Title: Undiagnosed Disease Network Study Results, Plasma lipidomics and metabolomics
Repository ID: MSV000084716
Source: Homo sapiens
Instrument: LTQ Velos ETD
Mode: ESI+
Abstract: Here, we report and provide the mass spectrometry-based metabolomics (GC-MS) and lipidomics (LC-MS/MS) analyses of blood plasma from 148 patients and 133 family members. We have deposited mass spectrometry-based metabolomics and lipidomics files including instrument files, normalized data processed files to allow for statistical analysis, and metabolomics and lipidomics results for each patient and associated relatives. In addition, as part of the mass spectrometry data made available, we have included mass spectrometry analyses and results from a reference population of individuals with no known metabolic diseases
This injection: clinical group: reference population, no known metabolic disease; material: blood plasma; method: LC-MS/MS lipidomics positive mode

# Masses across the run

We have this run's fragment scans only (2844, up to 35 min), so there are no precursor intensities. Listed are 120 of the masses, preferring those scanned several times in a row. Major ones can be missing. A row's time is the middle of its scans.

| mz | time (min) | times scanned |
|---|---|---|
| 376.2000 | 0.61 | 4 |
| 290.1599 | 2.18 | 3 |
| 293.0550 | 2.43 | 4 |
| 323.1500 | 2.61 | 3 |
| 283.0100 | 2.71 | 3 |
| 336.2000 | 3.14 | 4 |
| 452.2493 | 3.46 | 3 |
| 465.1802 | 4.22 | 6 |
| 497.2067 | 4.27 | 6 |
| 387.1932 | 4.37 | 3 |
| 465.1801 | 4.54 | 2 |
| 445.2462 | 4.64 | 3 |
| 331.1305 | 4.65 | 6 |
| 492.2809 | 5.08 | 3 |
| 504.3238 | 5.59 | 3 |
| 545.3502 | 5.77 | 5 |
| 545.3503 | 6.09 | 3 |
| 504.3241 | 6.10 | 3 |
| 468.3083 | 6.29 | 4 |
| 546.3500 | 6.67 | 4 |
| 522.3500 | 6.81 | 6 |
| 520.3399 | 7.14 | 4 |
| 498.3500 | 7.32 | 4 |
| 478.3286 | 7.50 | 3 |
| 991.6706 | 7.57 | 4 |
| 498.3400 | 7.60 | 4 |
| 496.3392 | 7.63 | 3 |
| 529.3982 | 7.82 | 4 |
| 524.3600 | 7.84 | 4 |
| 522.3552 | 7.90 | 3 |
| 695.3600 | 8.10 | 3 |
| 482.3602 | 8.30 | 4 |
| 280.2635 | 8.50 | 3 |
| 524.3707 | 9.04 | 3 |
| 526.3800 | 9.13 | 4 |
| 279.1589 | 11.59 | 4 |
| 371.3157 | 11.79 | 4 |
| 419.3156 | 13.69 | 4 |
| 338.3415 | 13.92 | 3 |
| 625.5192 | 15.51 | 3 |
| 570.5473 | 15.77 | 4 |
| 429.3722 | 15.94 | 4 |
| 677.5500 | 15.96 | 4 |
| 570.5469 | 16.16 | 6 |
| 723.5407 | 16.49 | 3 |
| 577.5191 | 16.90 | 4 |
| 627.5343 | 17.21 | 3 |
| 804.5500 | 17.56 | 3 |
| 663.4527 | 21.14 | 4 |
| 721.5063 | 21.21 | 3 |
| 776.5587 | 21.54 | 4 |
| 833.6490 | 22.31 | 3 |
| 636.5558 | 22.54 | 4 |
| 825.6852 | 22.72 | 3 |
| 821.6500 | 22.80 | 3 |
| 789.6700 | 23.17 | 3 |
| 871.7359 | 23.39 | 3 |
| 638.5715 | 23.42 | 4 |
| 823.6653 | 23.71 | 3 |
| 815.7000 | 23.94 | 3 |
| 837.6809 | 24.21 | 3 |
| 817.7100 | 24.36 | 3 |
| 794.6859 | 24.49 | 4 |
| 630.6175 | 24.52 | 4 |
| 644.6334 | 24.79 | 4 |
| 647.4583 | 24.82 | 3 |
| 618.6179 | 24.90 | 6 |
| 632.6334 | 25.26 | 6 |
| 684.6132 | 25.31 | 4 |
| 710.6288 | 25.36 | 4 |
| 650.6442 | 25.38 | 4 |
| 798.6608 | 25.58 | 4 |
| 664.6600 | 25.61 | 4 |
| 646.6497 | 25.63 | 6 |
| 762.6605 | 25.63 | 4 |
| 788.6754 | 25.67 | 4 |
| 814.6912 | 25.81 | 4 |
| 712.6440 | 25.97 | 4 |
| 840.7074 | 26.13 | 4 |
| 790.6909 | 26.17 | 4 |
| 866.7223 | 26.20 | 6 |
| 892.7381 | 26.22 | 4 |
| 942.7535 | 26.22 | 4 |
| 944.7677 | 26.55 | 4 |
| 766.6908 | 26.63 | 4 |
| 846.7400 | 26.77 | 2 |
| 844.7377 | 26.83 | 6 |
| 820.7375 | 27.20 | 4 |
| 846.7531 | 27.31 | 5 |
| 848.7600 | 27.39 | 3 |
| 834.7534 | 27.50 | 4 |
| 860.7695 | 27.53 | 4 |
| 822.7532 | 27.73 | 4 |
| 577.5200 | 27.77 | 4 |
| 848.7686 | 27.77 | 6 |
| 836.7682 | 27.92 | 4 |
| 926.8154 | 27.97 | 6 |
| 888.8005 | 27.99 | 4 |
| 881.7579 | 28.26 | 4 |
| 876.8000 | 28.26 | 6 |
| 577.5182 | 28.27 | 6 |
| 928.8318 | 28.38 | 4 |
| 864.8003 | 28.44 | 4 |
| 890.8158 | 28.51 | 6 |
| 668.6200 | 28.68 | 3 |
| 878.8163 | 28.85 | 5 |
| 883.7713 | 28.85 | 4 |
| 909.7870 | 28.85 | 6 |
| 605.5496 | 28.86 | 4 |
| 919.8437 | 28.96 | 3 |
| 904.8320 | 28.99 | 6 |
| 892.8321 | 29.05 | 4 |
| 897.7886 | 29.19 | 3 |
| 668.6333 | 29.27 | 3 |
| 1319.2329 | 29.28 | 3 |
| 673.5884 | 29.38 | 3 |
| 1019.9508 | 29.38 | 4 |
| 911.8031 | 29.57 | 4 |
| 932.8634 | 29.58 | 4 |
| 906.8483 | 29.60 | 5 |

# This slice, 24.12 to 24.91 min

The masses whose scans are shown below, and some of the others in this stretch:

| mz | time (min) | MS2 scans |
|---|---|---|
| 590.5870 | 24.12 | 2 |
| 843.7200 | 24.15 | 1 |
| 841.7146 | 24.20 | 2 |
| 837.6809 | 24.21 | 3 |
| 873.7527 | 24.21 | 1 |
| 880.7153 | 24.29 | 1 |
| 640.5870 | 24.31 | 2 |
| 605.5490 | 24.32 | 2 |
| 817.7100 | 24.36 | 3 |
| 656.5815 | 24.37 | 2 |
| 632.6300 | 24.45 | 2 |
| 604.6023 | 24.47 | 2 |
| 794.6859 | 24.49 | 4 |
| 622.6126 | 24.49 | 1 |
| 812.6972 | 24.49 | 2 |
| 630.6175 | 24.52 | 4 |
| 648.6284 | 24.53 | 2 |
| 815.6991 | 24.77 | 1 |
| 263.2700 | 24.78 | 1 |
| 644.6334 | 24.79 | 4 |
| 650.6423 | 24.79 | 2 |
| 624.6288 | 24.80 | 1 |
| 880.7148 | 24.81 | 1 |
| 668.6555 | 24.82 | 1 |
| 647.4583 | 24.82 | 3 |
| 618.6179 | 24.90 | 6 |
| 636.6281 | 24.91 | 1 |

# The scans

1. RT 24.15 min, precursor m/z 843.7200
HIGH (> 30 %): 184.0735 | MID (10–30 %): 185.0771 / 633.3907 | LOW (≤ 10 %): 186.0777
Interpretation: Tentatively the lipid SM 44:2;O2 (C49H97N2O6P, [M+H]+). The selected precursor is its M+2 isotope peak. (p = 0.60)

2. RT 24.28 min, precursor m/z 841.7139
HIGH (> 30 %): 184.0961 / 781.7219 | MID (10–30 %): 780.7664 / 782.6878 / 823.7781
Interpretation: Tentative composition C49H98N2O6P+. This scan alone may not settle the call.

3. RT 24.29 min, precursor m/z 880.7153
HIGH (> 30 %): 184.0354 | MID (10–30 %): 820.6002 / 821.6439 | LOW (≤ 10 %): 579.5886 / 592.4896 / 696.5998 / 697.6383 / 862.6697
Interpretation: Tentative composition C52H99NO7P+. This scan alone may not settle the call.

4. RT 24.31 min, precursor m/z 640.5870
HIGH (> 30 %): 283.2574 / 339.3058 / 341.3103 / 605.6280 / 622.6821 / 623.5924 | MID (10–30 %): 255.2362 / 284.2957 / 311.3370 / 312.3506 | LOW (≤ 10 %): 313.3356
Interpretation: Tentative composition C39H78NO5+. Some main peaks are unassigned, so the spectrum may be mixed.

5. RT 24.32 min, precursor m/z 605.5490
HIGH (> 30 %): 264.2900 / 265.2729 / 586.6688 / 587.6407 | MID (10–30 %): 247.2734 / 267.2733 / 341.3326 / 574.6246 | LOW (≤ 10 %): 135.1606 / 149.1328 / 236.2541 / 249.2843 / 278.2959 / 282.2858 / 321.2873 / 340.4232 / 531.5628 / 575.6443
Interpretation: Tentative composition C39H73O4+. This scan alone may not settle the call. Some main peaks are unassigned, so the spectrum may be mixed.

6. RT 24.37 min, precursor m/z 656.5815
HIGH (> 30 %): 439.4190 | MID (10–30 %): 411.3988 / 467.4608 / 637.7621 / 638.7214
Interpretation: The ion is C39H78NO6+. This scan alone may not settle the call.

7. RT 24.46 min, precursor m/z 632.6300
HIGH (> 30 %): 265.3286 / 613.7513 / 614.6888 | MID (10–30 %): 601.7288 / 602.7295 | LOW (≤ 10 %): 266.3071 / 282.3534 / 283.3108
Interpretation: Reads as inorganic or metal-containing ion. (p = 0.80)

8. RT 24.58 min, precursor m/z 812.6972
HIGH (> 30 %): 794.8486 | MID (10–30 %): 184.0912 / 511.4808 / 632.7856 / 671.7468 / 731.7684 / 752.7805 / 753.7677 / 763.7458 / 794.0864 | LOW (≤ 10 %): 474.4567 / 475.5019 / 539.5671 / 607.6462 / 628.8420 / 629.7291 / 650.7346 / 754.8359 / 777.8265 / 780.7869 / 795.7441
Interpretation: Tentative composition C48H94NO8+. Some main peaks are unassigned, so the spectrum may be mixed.

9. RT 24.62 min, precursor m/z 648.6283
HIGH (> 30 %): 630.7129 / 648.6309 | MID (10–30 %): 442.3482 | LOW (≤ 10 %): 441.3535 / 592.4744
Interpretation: Tentative composition C42H82NO3+. Another ion of the same compound would help confirm this. Some main peaks are unassigned, so the spectrum may be mixed.

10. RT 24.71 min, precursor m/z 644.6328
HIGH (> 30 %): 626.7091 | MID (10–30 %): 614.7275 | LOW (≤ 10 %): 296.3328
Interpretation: Reads as inorganic or metal-containing ion. (p = 0.65)

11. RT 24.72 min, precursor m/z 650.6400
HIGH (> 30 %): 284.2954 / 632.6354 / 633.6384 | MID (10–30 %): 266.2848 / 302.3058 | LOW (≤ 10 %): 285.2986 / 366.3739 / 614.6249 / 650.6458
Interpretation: Tentatively the lipid Cer 42:1;O2 (C42H83NO3, [M+H]+). (p = 0.65).
Peaks: 266.2848 C18H36N+; 284.2954 C18H38NO+; 302.3058 C18H40NO2+; 366.3739 C24H48NO+; 614.6249 C42H80NO+ loss of 2 H2O; 632.6354 C42H82NO2+ loss of H2O; 650.6458 precursor

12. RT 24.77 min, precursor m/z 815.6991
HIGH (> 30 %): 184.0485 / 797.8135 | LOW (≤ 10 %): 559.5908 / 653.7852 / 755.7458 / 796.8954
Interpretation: The ion is C47H96N2O6P+. This scan alone may not settle the call.

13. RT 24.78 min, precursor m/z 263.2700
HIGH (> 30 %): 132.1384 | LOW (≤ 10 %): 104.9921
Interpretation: Tentative composition C14H35N2O2+. (p = 0.74).
Peaks: 132.1384 C7H18NO+ loss of C7H17NO

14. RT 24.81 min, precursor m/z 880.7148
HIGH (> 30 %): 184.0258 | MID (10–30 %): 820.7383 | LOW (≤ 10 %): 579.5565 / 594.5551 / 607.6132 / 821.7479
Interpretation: Tentative composition C52H99NO7P+. This scan alone may not settle the call.

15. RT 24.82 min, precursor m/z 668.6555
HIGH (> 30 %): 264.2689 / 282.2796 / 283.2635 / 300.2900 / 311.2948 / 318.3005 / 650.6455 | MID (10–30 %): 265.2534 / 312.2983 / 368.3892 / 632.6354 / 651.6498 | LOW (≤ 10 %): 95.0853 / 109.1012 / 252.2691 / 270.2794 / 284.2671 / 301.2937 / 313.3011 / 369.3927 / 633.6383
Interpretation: Probably Cer 42:0;O3, C42H85NO4, as [M+H]+. (p = 0.75).
Peaks: 95.0853 C7H11+; 109.1012 C8H13+; 252.2691 C17H34N+; 264.2689 C18H34N+; 265.2534 C18H33O+; 282.2796 C18H36NO+; 283.2635 C18H35O2+; 300.2900 C18H38NO2+; 311.2948 C20H39O2+; 318.3005 C18H40NO3+; 368.3892 C24H50NO+; 632.6354 C42H82NO2+ loss of 2 H2O; 650.6455 C42H84NO3+ loss of H2O

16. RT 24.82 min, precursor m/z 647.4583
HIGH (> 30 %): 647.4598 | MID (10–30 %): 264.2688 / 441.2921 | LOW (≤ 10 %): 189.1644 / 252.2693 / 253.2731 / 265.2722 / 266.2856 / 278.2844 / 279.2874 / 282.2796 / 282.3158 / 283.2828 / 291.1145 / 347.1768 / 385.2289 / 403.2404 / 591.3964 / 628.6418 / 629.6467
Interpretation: Ion C42H64O3P+, likely [M+H]+ of C42H63O3P; structure open.

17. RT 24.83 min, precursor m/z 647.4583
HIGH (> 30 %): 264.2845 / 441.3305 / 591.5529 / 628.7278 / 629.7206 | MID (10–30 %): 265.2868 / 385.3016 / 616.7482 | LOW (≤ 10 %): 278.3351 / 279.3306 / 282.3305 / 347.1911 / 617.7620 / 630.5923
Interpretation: Tentative composition C42H64O3P+. This scan alone may not settle the call.

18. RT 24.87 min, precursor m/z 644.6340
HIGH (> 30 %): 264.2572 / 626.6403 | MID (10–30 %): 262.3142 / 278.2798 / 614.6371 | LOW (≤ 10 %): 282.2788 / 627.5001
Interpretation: The ion is C43H82NO2+. This scan alone may not settle the call. Some main peaks are unassigned, so the spectrum may be mixed.

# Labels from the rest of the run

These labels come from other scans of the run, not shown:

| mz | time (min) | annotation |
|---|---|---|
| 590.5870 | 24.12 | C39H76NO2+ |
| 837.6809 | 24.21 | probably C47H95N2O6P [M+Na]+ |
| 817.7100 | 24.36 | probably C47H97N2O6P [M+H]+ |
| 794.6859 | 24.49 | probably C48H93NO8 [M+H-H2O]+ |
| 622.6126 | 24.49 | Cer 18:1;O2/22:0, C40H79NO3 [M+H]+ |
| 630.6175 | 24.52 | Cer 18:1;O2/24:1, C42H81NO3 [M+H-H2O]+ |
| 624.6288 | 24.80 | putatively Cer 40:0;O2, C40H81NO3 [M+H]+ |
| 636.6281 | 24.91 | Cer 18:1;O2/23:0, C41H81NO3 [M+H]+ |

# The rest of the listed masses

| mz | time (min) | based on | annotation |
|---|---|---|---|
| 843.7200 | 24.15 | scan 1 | perhaps an isotope peak of C49H98N2O6P+ |
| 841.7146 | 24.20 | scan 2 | tentatively C49H98N2O6P+ |
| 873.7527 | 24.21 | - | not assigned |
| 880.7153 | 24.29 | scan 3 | tentatively C52H99NO7P+ |
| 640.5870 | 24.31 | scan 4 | tentatively C39H78NO5+ (the spectrum may be mixed) |
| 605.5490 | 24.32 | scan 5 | tentatively C39H73O4+ (the spectrum may be mixed) |
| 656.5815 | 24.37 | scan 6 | probably C39H78NO6+ |
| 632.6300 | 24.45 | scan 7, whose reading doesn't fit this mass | not assigned |
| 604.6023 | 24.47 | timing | probably [M+H-H2O]+ of the molecule that gives 622.6126 (Cer 18:1;O2/22:0) |
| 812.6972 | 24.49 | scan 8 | tentatively C48H94NO8+ (the spectrum may be mixed) |
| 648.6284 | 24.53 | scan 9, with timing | probably [M+H]+ of the molecule that gives 630.6175 (Cer 18:1;O2/24:1) |
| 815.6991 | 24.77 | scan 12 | probably C47H96N2O6P+ |
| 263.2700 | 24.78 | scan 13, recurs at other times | tentatively C14H35N2O2+ (perhaps background, or a peak's tail) |
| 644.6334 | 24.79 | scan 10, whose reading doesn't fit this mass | not assigned |
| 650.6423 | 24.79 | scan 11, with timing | tentatively Cer 42:1;O2, C42H83NO3 [M+H]+, though it may just be [M+H-H2O]+ of the molecule that gives 668.6555 (likely Cer 42:0;O3) |
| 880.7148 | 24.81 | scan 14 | tentatively C52H99NO7P+ |
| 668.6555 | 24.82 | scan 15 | likely Cer 42:0;O3, C42H85NO4 [M+H]+ |
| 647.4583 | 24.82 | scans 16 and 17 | probably C42H63O3P [M+H]+ |
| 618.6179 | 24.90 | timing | probably [M+H-H2O]+ of the molecule that gives 636.6281 (Cer 18:1;O2/23:0) |

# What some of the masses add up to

- At 24.49 min, 2 masses probably come from one molecule, Cer 18:1;O2/22:0 (C40H79NO3): 622.6126 [M+H]+ and 604.6023 [M+H-H2O]+.
- At 24.52 min, 2 masses probably come from one molecule, Cer 18:1;O2/24:1 (C42H81NO3): 630.6175 [M+H-H2O]+ and 648.6284 [M+H]+.
- At 24.91 min, 2 masses probably come from one molecule, Cer 18:1;O2/23:0 (C41H81NO3): 636.6281 [M+H]+ and 618.6179 [M+H-H2O]+.